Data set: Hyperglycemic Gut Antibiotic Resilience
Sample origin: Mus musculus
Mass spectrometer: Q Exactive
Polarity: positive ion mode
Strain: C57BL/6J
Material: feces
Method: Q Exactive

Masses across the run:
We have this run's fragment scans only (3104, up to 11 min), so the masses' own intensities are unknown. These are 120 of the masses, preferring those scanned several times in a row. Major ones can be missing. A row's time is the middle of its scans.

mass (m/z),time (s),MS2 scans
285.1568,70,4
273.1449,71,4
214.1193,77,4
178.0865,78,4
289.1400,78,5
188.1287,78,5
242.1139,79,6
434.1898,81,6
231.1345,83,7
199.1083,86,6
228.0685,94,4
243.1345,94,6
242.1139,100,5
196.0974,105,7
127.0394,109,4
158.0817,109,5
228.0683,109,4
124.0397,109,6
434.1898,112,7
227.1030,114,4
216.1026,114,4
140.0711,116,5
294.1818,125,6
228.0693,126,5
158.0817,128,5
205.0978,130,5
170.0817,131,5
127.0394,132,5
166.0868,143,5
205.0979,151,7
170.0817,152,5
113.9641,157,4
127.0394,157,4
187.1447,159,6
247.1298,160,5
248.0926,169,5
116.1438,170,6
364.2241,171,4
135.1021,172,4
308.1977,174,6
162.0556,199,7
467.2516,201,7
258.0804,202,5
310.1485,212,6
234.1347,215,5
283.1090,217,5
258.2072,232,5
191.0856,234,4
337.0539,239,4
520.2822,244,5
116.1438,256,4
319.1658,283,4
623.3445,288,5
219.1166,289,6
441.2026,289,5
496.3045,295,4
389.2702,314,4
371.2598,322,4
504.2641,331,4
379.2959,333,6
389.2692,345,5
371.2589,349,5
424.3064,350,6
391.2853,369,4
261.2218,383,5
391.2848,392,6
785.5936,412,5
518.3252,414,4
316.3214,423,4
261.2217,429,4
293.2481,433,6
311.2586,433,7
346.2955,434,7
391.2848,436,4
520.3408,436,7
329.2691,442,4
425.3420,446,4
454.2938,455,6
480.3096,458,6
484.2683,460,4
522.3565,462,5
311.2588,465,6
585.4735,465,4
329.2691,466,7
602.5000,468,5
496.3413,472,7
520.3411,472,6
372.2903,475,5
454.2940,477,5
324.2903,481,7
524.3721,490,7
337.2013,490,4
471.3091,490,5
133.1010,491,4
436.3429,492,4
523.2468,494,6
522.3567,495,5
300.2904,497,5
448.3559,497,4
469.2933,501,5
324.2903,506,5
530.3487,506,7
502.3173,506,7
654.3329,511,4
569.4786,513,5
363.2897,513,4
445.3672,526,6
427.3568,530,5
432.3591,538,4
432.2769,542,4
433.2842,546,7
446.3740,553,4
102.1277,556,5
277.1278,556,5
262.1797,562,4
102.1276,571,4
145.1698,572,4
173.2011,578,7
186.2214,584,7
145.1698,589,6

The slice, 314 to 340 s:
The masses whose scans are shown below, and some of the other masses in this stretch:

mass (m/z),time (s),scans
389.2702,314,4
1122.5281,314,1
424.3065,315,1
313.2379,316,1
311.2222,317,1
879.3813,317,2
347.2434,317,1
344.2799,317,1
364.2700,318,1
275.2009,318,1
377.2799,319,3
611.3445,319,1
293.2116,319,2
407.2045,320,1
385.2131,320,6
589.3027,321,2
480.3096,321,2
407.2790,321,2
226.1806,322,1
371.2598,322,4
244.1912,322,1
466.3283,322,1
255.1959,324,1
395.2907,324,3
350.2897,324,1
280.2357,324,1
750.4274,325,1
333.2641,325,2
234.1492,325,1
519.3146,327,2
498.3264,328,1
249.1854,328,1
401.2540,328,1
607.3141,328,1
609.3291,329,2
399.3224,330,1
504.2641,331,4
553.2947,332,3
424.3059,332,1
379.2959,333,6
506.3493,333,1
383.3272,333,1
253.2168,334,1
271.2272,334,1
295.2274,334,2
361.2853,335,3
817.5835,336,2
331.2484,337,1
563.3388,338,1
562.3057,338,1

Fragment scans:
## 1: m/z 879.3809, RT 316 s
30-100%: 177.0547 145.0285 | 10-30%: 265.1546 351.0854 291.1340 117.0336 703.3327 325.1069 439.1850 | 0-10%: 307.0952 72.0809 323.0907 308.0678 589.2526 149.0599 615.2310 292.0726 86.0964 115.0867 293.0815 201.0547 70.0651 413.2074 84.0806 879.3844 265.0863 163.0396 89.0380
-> C48H55N4O12+; most likely C48H54N4O12 as [M+H]+. No structure assigned. (p = 0.86).
Assigned peaks: 879.3844: precursor; 703.3327: C38H47N4O9+; 615.2310: C29H35N4O11+; 325.1069: C19H17O5+; 323.0907: C19H15O5+; 308.0678: C16H10N3O4+; 292.0726: C16H10N3O3+; 291.1340: C15H19N2O4+; 265.1546: C14H21N2O3+; 201.0547: C12H9O3+; 177.0547: C10H9O3+; 149.0599: C9H9O2+; 145.0285: C9H5O2+; 117.0336: C8H5O+; 115.0867: C5H11N2O+; 86.0964: C5H12N+; 72.0809: C4H10N+; 70.0651: C4H8N+

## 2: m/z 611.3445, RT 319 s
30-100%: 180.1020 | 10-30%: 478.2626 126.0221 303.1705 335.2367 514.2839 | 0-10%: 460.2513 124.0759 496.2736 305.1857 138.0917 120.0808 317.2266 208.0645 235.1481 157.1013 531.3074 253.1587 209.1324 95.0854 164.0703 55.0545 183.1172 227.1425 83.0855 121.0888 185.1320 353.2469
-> Tentative composition C33H47N4O7+. This ion alone may not settle the call. (p = 0.66).
Assigned peaks: 514.2839: C32H38N2O4+•; 478.2626: C32H34N2O2+•; 335.2367: C24H31O+; 317.2266: C24H29+; 305.1857: C17H25N2O3+; 303.1705: C17H23N2O3+; 235.1481: C18H19+; 180.1020: C10H14NO2+; 157.1013: C12H13+; 138.0917: C8H12NO+; 124.0759: C7H10NO+; 120.0808: C8H10N+

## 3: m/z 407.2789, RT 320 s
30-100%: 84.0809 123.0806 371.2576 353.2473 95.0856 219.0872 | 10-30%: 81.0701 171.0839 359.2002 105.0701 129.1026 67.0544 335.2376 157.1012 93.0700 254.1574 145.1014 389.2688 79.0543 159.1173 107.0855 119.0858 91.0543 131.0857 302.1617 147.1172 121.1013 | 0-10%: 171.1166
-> Neutral losses: H2O to 389.2688, 2 H2O to 371.2576, 3 H2O to 353.2473. Small ions: 171.1166 C13H15+, 159.1173 C12H15+, 157.1012 C12H13+, 147.1172 C11H15+, 145.1014 C11H13+, 131.0857 C10H11+, 129.1026 C6H13N2O+, 123.0806 C8H11O+, 121.1013 C9H13+, 119.0858 C9H11+, 107.0855 C8H11+, 105.0701 C8H9+, 95.0856 C7H11+, 93.0700 C7H9+, 91.0543 C7H7+, 84.0809 C5H10N+, 81.0701 C6H9+, 79.0543 C6H7+, 67.0544 C5H7+. Often a marker: 84.0809 (lysine or pipecolate immonium); isomers are possible.

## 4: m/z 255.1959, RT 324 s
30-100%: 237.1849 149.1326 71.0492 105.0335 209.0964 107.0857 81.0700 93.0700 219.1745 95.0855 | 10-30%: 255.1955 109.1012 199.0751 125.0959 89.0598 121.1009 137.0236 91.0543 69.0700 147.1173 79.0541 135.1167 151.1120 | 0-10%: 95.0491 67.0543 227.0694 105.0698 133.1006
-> Ion formula C15H27O3+; adduct and structure open. (p = 1.00).
Assigned peaks: 255.1955: precursor; 237.1849: C15H25O2+ (H2O lost); 219.1745: C15H23O+ (2 H2O lost); 151.1120: C10H15O+; 149.1326: C11H17+; 135.1167: C10H15+; 133.1006: C10H13+; 125.0959: C8H13O+; 121.1009: C9H13+; 109.1012: C8H13+; 107.0857: C8H11+; 105.0698: C8H9+; 105.0335: C7H5O+; 95.0855: C7H11+; 95.0491: C6H7O+; 93.0700: C7H9+; 91.0543: C7H7+; 81.0700: C6H9+; 79.0541: C6H7+; 71.0492: C4H7O+; 69.0700: C5H9+; 67.0543: C5H7+

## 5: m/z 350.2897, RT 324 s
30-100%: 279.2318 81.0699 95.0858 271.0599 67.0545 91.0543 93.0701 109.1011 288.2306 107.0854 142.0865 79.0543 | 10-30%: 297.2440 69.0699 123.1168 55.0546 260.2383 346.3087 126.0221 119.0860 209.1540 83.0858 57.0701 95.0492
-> Ion formula C18H40NO5+; adduct and structure open. (p = 0.91). Likely class: Fatty Acyls. A better scan would help confirm this.
Assigned peaks: 297.2440: C18H33O3+ (2 H2O + NH3 lost); 279.2318: C18H31O2+; 260.2383: C18H30N+; 123.1168: C9H15+; 119.0860: C9H11+; 109.1011: C8H13+; 107.0854: C8H11+; 95.0858: C7H11+; 95.0492: C6H7O+; 93.0701: C7H9+; 91.0543: C7H7+; 83.0858: C6H11+; 81.0699: C6H9+; 79.0543: C6H7+; 69.0699: C5H9+; 67.0545: C5H7+; 57.0701: C4H9+; 55.0546: C4H7+

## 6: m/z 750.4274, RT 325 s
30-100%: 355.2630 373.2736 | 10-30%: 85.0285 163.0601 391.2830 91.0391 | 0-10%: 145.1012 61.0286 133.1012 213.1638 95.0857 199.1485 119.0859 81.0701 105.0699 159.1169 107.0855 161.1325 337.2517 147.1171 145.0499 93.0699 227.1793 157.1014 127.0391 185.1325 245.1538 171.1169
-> C36H64NO15+; most likely C36H60O15 as [M+NH4]+. No structure assigned. (p = 0.99).
Assigned peaks: 391.2830: C24H39O4+; 373.2736: C24H37O3+; 355.2630: C24H35O2+; 337.2517: C24H33O+; 245.1538: C16H21O2+; 227.1793: C17H23+; 213.1638: C16H21+; 199.1485: C15H19+; 185.1325: C14H17+; 171.1169: C13H15+; 163.0601: C6H11O5+; 161.1325: C12H17+; 159.1169: C12H15+; 157.1014: C12H13+; 147.1171: C11H15+; 145.1012: C11H13+; 145.0499: C6H9O4+; 133.1012: C10H13+; 127.0391: C6H7O3+; 119.0859: C9H11+; 107.0855: C8H11+; 105.0699: C8H9+; 95.0857: C7H11+; 93.0699: C7H9+; 91.0391: C3H7O3+; 85.0285: C4H5O2+; 81.0701: C6H9+; 61.0286: C2H5O2+

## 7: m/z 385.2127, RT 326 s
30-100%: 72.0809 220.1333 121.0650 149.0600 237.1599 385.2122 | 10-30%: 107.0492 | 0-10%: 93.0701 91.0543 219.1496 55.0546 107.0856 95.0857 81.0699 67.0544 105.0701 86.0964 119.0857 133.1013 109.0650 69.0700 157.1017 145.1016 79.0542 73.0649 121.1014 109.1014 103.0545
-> Ion formula C22H29N2O4+; adduct and structure open. (p = 1.00).
Assigned peaks: 385.2122: precursor; 237.1599: C13H21N2O2+; 220.1333: C13H18NO2+; 219.1496: C13H19N2O+; 149.0600: C9H9O2+; 121.0650: C8H9O+; 107.0856: C8H11+; 107.0492: C7H7O+; 95.0857: C7H11+; 93.0701: C7H9+; 91.0543: C7H7+; 72.0809: C4H10N+; 55.0546: C4H7+

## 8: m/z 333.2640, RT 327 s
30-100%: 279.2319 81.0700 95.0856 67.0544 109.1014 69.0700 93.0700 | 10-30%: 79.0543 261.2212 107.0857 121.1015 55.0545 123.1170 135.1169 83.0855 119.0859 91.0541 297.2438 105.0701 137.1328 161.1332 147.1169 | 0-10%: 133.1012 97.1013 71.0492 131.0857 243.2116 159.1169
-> C18H37O5+; most likely C18H36O5 as [M+H]+. No structure assigned. (p = 0.98). Likely class: Fatty Acyls.
Assigned peaks: 297.2438: C18H33O3+ (2 H2O lost); 279.2319: C18H31O2+ (3 H2O lost); 261.2212: C18H29O+; 243.2116: C18H27+; 161.1332: C12H17+; 159.1169: C12H15+; 147.1169: C11H15+; 137.1328: C10H17+; 135.1169: C10H15+; 133.1012: C10H13+; 131.0857: C10H11+; 123.1170: C9H15+; 121.1015: C9H13+; 119.0859: C9H11+; 109.1014: C8H13+; 107.0857: C8H11+; 105.0701: C8H9+; 97.1013: C7H13+; 95.0856: C7H11+; 93.0700: C7H9+; 91.0541: C7H7+; 83.0855: C6H11+; 81.0700: C6H9+; 79.0543: C6H7+; 71.0492: C4H7O+; 69.0700: C5H9+; 67.0544: C5H7+; 55.0545: C4H7+
Possible structures for C18H36O5 [M+H]+ (probability): CCCCCC(O)C(O)CC(O)CCCCCCCCC(=O)O (in silico) 5%; 9,10,13-trihydroxystearic acid, CCCCCC(O)CCC(O)C(O)CCCCCCCC(=O)O 4%; 9,12,13-trihydroxyoctadecanoic acid, CCCCCC(O)C(O)CCC(O)CCCCCCCC(=O)O (in silico) 3%; other 88%

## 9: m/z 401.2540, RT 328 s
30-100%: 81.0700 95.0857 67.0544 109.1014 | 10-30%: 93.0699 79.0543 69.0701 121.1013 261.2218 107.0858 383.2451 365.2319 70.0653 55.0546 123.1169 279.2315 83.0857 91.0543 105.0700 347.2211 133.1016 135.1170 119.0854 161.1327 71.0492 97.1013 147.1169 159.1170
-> C21H37O7+ fits the precursor's mass; [M+H]+ of C21H36O7. Structure not assigned.
Assigned peaks: 383.2451: C21H35O6+ (H2O lost); 365.2319: C21H33O5+ (2 H2O lost); 347.2211: C21H31O4+ (3 H2O lost); 279.2315: C18H31O2+; 261.2218: C18H29O+; 161.1327: C12H17+; 159.1170: C12H15+; 147.1169: C11H15+; 135.1170: C10H15+; 133.1016: C10H13+; 123.1169: C9H15+; 121.1013: C9H13+; 119.0854: C9H11+; 109.1014: C8H13+; 107.0858: C8H11+; 105.0700: C8H9+; 97.1013: C7H13+; 95.0857: C7H11+; 93.0699: C7H9+; 91.0543: C7H7+; 83.0857: C6H11+; 81.0700: C6H9+; 79.0543: C6H7+; 71.0492: C4H7O+; 69.0701: C5H9+; 67.0544: C5H7+; 55.0546: C4H7+

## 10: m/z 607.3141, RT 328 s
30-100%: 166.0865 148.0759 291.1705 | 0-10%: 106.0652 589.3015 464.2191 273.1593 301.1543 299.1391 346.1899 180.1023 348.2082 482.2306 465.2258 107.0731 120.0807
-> C33H43N4O7+; most likely C33H42N4O7 as [M+H]+. No structure assigned. (p = 0.94). Likely class: Tetrapyrroles and derivatives.
Assigned peaks: 589.3015: C33H41N4O6+ (H2O lost); 464.2191: C26H30N3O5+; 291.1705: C16H23N2O3+; 273.1593: C16H21N2O2+; 166.0865: C9H12NO2+; 148.0759: C9H10NO+; 106.0652: C7H8N+

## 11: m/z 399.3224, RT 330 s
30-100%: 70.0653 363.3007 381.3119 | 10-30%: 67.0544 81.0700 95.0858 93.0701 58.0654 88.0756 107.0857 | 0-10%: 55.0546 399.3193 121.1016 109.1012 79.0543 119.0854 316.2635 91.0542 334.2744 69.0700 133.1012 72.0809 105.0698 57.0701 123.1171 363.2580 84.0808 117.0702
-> C22H43N2O4+; most likely C22H42N2O4 as [M+H]+. No structure assigned. (p = 0.91).
Assigned peaks: 399.3193: precursor; 381.3119: C22H41N2O3+ (H2O lost); 363.3007: C22H39N2O2+ (2 H2O lost); 334.2744: C21H36NO2+; 316.2635: C21H34NO+; 133.1012: C10H13+; 123.1171: C9H15+; 121.1016: C9H13+; 119.0854: C9H11+; 117.0702: C9H9+; 109.1012: C8H13+; 107.0857: C8H11+; 105.0698: C8H9+; 95.0858: C7H11+; 93.0701: C7H9+; 91.0542: C7H7+; 88.0756: C4H10NO+; 84.0808: C5H10N+; 81.0700: C6H9+; 79.0543: C6H7+; 72.0809: C4H10N+; 70.0653: C4H8N+; 69.0700: C5H9+; 67.0544: C5H7+; 58.0654: C3H8N+; 57.0701: C4H9+; 55.0546: C4H7+

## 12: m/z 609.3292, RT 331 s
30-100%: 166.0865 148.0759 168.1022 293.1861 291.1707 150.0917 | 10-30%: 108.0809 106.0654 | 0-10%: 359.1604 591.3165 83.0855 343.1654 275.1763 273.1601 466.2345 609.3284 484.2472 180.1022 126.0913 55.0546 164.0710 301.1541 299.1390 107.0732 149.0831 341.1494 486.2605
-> C33H45N4O7+; most likely C33H44N4O7 as [M+H]+. No structure assigned. (p = 0.91).
Assigned peaks: 609.3284: precursor; 591.3165: C33H43N4O6+ (H2O lost); 466.2345: C26H32N3O5+; 359.1604: C19H23N2O5+; 343.1654: C19H23N2O4+; 293.1861: C16H25N2O3+; 291.1707: C16H23N2O3+; 275.1763: C16H23N2O2+; 273.1601: C16H21N2O2+; 180.1022: C10H14NO2+; 168.1022: C9H14NO2+; 166.0865: C9H12NO2+; 164.0710: C9H10NO2+; 150.0917: C9H12NO+; 148.0759: C9H10NO+; 126.0913: C7H12NO+; 108.0809: C7H10N+; 106.0654: C7H8N+; 83.0855: C6H11+; 55.0546: C4H7+

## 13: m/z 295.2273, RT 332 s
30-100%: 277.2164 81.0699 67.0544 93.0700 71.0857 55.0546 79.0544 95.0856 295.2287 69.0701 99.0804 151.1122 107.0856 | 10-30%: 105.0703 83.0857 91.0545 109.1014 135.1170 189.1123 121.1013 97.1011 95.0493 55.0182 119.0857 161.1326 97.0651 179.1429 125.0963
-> Ion formula C18H31O3+; adduct and structure open. (p = 1.00).
Assigned peaks: 295.2287: precursor; 277.2164: C18H29O2+ (H2O lost); 179.1429: C12H19O+; 161.1326: C12H17+; 151.1122: C10H15O+; 135.1170: C10H15+; 125.0963: C8H13O+; 121.1013: C9H13+; 119.0857: C9H11+; 109.1014: C8H13+; 107.0856: C8H11+; 105.0703: C8H9+; 99.0804: C6H11O+; 97.1011: C7H13+; 97.0651: C6H9O+; 95.0856: C7H11+; 95.0493: C6H7O+; 93.0700: C7H9+; 91.0545: C7H7+; 83.0857: C6H11+; 81.0699: C6H9+; 79.0544: C6H7+; 71.0857: C5H11+; 69.0701: C5H9+; 67.0544: C5H7+; 55.0546: C4H7+; 55.0182: C3H3O+

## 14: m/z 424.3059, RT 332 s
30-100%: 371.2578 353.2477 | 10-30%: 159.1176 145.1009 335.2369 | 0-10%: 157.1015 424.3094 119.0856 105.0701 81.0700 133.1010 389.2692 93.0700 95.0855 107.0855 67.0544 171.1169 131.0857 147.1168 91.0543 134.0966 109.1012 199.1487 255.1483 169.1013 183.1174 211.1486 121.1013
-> Neutral formula C24H38O5 ([M+NH4]+); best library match 3-Dehydrocholic acid, SMILES CC(CCC(=O)O)C1CCC2C3C(O)CC4CC(=O)CCC4(C)C3CC(O)C12C. Class: Steroids and steroid derivatives.
Assigned peaks: 424.3094: precursor; 371.2578: C24H35O3+ (2 H2O + NH3 lost); 353.2477: C24H33O2+; 335.2369: C24H31O+; 211.1486: C16H19+; 199.1487: C15H19+; 183.1174: C14H15+; 171.1169: C13H15+; 169.1013: C13H13+; 159.1176: C12H15+; 157.1015: C12H13+; 147.1168: C11H15+; 145.1009: C11H13+; 133.1010: C10H13+; 131.0857: C10H11+; 121.1013: C9H13+; 119.0856: C9H11+; 107.0855: C8H11+; 105.0701: C8H9+; 95.0855: C7H11+; 93.0700: C7H9+; 81.0700: C6H9+; 67.0544: C5H7+

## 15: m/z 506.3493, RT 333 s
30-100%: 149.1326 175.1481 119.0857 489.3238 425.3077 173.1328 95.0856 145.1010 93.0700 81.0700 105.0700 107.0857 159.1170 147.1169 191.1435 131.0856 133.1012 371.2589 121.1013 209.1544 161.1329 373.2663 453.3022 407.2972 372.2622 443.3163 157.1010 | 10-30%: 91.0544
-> Ion formula C29H48NO6+; adduct and structure open. (p = 1.00).
Assigned peaks: 489.3238: C29H45O6+ (NH3 lost); 453.3022: C29H41O4+ (2 H2O + NH3 lost); 443.3163: C28H43O4+ (CH5NO2 lost); 371.2589: C24H35O3+; 209.1544: C13H21O2+; 191.1435: C13H19O+; 175.1481: C13H19+; 173.1328: C13H17+; 161.1329: C12H17+; 159.1170: C12H15+; 157.1010: C12H13+; 149.1326: C11H17+; 147.1169: C11H15+; 145.1010: C11H13+; 133.1012: C10H13+; 131.0856: C10H11+; 121.1013: C9H13+; 119.0857: C9H11+; 107.0857: C8H11+; 105.0700: C8H9+; 95.0856: C7H11+; 93.0700: C7H9+; 91.0544: C7H7+; 81.0700: C6H9+

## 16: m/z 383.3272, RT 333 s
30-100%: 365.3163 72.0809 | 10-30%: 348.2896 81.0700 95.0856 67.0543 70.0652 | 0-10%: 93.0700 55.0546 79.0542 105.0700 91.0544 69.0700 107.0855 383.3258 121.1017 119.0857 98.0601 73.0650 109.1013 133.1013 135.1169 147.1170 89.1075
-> C22H43N2O3+; most likely C22H42N2O3 as [M+H]+. No structure assigned. (p = 0.99).
Assigned peaks: 383.3258: precursor; 365.3163: C22H41N2O2+ (H2O lost); 348.2896: C22H38NO2+ (H2O + NH3 lost); 121.1017: C9H13+; 119.0857: C9H11+; 107.0855: C8H11+; 105.0700: C8H9+; 95.0856: C7H11+; 93.0700: C7H9+; 91.0544: C7H7+; 81.0700: C6H9+; 79.0542: C6H7+; 72.0809: C4H10N+; 70.0652: C4H8N+; 69.0700: C5H9+; 67.0543: C5H7+; 55.0546: C4H7+

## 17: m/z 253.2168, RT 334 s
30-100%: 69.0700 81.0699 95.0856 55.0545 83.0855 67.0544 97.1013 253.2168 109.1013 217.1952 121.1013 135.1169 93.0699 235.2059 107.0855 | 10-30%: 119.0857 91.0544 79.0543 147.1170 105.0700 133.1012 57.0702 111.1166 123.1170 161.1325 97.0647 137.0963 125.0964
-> Ion formula C16H29O2+; adduct and structure open. (p = 1.00). Likely class: Fatty Acyls.
Assigned peaks: 253.2168: precursor; 235.2059: C16H27O+ (H2O lost); 217.1952: C16H25+ (2 H2O lost); 137.0963: C9H13O+; 135.1169: C10H15+; 133.1012: C10H13+; 125.0964: C8H13O+; 123.1170: C9H15+; 121.1013: C9H13+; 119.0857: C9H11+; 111.1166: C8H15+; 109.1013: C8H13+; 107.0855: C8H11+; 105.0700: C8H9+; 97.1013: C7H13+; 97.0647: C6H9O+; 95.0856: C7H11+; 93.0699: C7H9+; 91.0544: C7H7+; 83.0855: C6H11+; 81.0699: C6H9+; 79.0543: C6H7+; 69.0700: C5H9+; 67.0544: C5H7+; 57.0702: C4H9+; 55.0545: C4H7+

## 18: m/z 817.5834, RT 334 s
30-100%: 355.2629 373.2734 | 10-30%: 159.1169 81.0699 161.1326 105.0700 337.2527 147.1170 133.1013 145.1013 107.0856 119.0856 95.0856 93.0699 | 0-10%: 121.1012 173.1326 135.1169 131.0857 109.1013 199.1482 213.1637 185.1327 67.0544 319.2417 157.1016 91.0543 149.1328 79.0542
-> Ion formula C48H81O10+; adduct and structure open. (p = 1.00). Likely class: Steroids and steroid derivatives.
Assigned peaks: 373.2734: C24H37O3+; 355.2629: C24H35O2+; 337.2527: C24H33O+; 319.2417: C24H31+; 213.1637: C16H21+; 199.1482: C15H19+; 185.1327: C14H17+; 173.1326: C13H17+; 161.1326: C12H17+; 159.1169: C12H15+; 157.1016: C12H13+; 149.1328: C11H17+; 147.1170: C11H15+; 145.1013: C11H13+; 135.1169: C10H15+; 133.1013: C10H13+; 131.0857: C10H11+; 121.1012: C9H13+; 119.0856: C9H11+; 109.1013: C8H13+; 107.0856: C8H11+; 105.0700: C8H9+; 95.0856: C7H11+; 93.0699: C7H9+; 91.0543: C7H7+; 81.0699: C6H9+; 79.0542: C6H7+; 67.0544: C5H7+

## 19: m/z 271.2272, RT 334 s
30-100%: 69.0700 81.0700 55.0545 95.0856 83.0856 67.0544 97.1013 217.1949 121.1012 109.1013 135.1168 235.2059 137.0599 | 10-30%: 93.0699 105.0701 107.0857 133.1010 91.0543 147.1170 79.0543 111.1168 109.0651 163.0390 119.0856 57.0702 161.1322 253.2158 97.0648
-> Ion formula C16H31O3+; adduct and structure open. (p = 1.00). Likely class: Fatty Acyls.
Assigned peaks: 253.2158: C16H29O2+ (H2O lost); 235.2059: C16H27O+ (2 H2O lost); 217.1949: C16H25+ (3 H2O lost); 147.1170: C11H15+; 135.1168: C10H15+; 133.1010: C10H13+; 121.1012: C9H13+; 119.0856: C9H11+; 111.1168: C8H15+; 109.1013: C8H13+; 109.0651: C7H9O+; 107.0857: C8H11+; 105.0701: C8H9+; 97.1013: C7H13+; 97.0648: C6H9O+; 95.0856: C7H11+; 93.0699: C7H9+; 91.0543: C7H7+; 83.0856: C6H11+; 81.0700: C6H9+; 79.0543: C6H7+; 69.0700: C5H9+; 67.0544: C5H7+; 57.0702: C4H9+; 55.0545: C4H7+

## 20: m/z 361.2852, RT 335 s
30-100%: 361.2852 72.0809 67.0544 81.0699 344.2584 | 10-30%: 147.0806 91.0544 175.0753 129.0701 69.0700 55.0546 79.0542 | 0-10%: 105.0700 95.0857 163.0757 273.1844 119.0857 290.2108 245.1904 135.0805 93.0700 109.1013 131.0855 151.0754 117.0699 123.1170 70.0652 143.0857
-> Tentative composition C22H37N2O2+. (p = 0.52).
Assigned peaks: 361.2852: precursor; 344.2584: C22H34NO2+ (NH3 lost); 290.2108: C18H28NO2+ (C4H9N lost); 273.1844: C18H25O2+ (C4H12N2 lost); 245.1904: C17H25O+; 175.0753: C11H11O2+; 163.0757: C10H11O2+; 151.0754: C9H11O2+; 147.0806: C10H11O+; 143.0857: C11H11+; 135.0805: C9H11O+; 131.0855: C10H11+; 129.0701: C10H9+; 123.1170: C9H15+; 119.0857: C9H11+; 117.0699: C9H9+; 109.1013: C8H13+; 105.0700: C8H9+; 95.0857: C7H11+; 93.0700: C7H9+; 91.0544: C7H7+; 81.0699: C6H9+; 79.0542: C6H7+; 72.0809: C4H10N+; 70.0652: C4H8N+; 69.0700: C5H9+; 67.0544: C5H7+; 55.0546: C4H7+

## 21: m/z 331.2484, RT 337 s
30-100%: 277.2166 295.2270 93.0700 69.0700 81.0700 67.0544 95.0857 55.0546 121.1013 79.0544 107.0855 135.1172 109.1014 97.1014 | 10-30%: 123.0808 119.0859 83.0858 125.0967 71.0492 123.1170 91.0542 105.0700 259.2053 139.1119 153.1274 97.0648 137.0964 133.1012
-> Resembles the [M+H]+ spectrum of FA 18:2;O (m/z 297.2424); the precursor differs by +H2O2. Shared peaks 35, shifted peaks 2. So [M+H]+ of C18H34O5. Suggests two hydroxyls across a double bond. The scaffold is a hypothesis.
Assigned peaks: 295.2270: C18H31O3+ (2 H2O lost); 277.2166: C18H29O2+ (3 H2O lost); 153.1274: C10H17O+; 139.1119: C9H15O+; 135.1172: C10H15+; 133.1012: C10H13+; 125.0967: C8H13O+; 123.1170: C9H15+; 121.1013: C9H13+; 119.0859: C9H11+; 109.1014: C8H13+; 107.0855: C8H11+; 105.0700: C8H9+; 97.1014: C7H13+; 97.0648: C6H9O+; 95.0857: C7H11+; 93.0700: C7H9+; 91.0542: C7H7+; 83.0858: C6H11+; 81.0700: C6H9+; 79.0544: C6H7+; 71.0492: C4H7O+; 69.0700: C5H9+; 67.0544: C5H7+; 55.0546: C4H7+

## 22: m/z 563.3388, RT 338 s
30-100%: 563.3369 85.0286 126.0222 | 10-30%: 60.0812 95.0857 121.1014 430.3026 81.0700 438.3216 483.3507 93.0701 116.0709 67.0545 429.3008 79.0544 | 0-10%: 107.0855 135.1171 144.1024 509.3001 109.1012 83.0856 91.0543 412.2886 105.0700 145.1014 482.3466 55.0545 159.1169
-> C27H51N2O8S+; most likely C27H50N2O8S as [M+H]+. No structure assigned. (p = 0.90).
Assigned peaks: 563.3369: precursor; 482.3466: C27H48NO6+ (H3NO2S lost); 438.3216: C25H44NO5+; 412.2886: C23H42NO3S+; 159.1169: C12H15+; 145.1014: C11H13+; 144.1024: C7H14NO2+; 135.1171: C10H15+; 126.0222: C2H8NO3S+; 121.1014: C9H13+; 116.0709: C5H10NO2+; 109.1012: C8H13+; 107.0855: C8H11+; 105.0700: C8H9+; 95.0857: C7H11+; 93.0701: C7H9+; 91.0543: C7H7+; 85.0286: C4H5O2+; 83.0856: C6H11+; 81.0700: C6H9+; 79.0544: C6H7+; 67.0545: C5H7+; 60.0812: C3H10N+; 55.0545: C4H7+
Possible structures for C27H50N2O8S [M+H]+ (probability): C[N+](C)(C)CC(CC(=O)[O-])OC(=O)CCCCCCCC=CCCCCCCCC(=O)NCCS(=O)(=O)O (in silico) 19%; other 81%

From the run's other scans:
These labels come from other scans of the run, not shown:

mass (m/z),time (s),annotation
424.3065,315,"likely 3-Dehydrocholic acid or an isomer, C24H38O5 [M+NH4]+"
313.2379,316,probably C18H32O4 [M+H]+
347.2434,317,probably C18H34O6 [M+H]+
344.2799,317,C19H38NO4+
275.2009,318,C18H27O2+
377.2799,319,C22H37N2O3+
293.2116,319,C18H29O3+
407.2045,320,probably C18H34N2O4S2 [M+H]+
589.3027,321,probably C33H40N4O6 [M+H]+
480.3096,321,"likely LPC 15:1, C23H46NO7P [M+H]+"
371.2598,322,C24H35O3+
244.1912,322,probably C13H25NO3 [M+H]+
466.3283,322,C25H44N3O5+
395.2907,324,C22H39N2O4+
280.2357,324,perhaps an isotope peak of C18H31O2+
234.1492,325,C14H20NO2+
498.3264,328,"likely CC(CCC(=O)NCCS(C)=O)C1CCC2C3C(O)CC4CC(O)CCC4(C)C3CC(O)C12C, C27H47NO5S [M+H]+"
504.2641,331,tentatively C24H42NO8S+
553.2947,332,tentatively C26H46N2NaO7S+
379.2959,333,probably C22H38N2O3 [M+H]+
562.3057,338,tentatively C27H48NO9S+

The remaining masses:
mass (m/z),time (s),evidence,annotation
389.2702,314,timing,probably [M+H-H2O]+ of the molecule that gives 424.3065 (likely 3-Dehydrocholic acid or an isomer)
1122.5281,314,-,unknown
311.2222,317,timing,probably [M+H-2H2O]+ of the molecule that gives 347.2434 (C18H34O6)
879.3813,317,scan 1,probably C48H54N4O12 [M+H]+
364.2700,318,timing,probably [M+NH4]+ of the molecule that gives 347.2434 (C18H34O6)
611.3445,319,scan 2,tentatively C33H47N4O7+
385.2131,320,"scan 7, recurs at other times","C22H29N2O4+ (perhaps background, or a peak's tail)"
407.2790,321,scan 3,unknown
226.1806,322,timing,probably [M+H-H2O]+ of the molecule that gives 244.1912 (C13H25NO3)
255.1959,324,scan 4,C15H27O3+
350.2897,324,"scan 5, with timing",probably [M+NH4]+ of the molecule that gives 333.2641 (C18H36O5)
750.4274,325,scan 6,probably C36H60O15 [M+NH4]+
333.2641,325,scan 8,probably C18H36O5 [M+H]+
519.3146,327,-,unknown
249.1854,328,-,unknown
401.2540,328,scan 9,probably C21H36O7 [M+H]+
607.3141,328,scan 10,probably C33H42N4O7 [M+H]+
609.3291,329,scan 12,probably C33H44N4O7 [M+H]+
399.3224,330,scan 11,probably C22H42N2O4 [M+H]+
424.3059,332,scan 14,"putatively 3-Dehydrocholic acid, C24H38O5 [M+NH4]+"
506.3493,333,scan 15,C29H48NO6+
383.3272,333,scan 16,probably C22H42N2O3 [M+H]+
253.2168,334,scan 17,C16H29O2+
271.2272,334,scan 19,C16H31O3+
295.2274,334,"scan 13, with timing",probably [M+H-2H2O]+ of the molecule that gives 331.2484 (C18H34O5)
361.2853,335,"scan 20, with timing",probably [M+H-H2O]+ of the molecule that gives 379.2959 (C22H38N2O3)
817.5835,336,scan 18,C48H81O10+
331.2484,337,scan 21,probably C18H34O5 [M+H]+
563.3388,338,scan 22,probably C27H50N2O8S [M+H]+

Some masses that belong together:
- At 315 s, 2 masses probably come from one molecule, likely 3-Dehydrocholic acid or an isomer (C24H38O5): 424.3065 [M+NH4]+ and 389.2702 [M+H-H2O]+.
- At 317 s, 3 masses probably come from one molecule, C18H34O6: 347.2434 [M+H]+, 364.2700 [M+NH4]+ and 311.2222 [M+H-2H2O]+.
- At 322 s, 2 masses probably come from one molecule, C13H25NO3: 244.1912 [M+H]+ and 226.1806 [M+H-H2O]+.
- At 325 s, 2 masses probably come from one molecule, C18H36O5: 333.2641 [M+H]+ and 350.2897 [M+NH4]+.
- At 333 s, 2 masses probably come from one molecule, C22H38N2O3: 379.2959 [M+H]+ and 361.2853 [M+H-H2O]+.
- At 337 s, 2 masses probably come from one molecule, C18H34O5: 331.2484 [M+H]+ and 295.2274 [M+H-2H2O]+.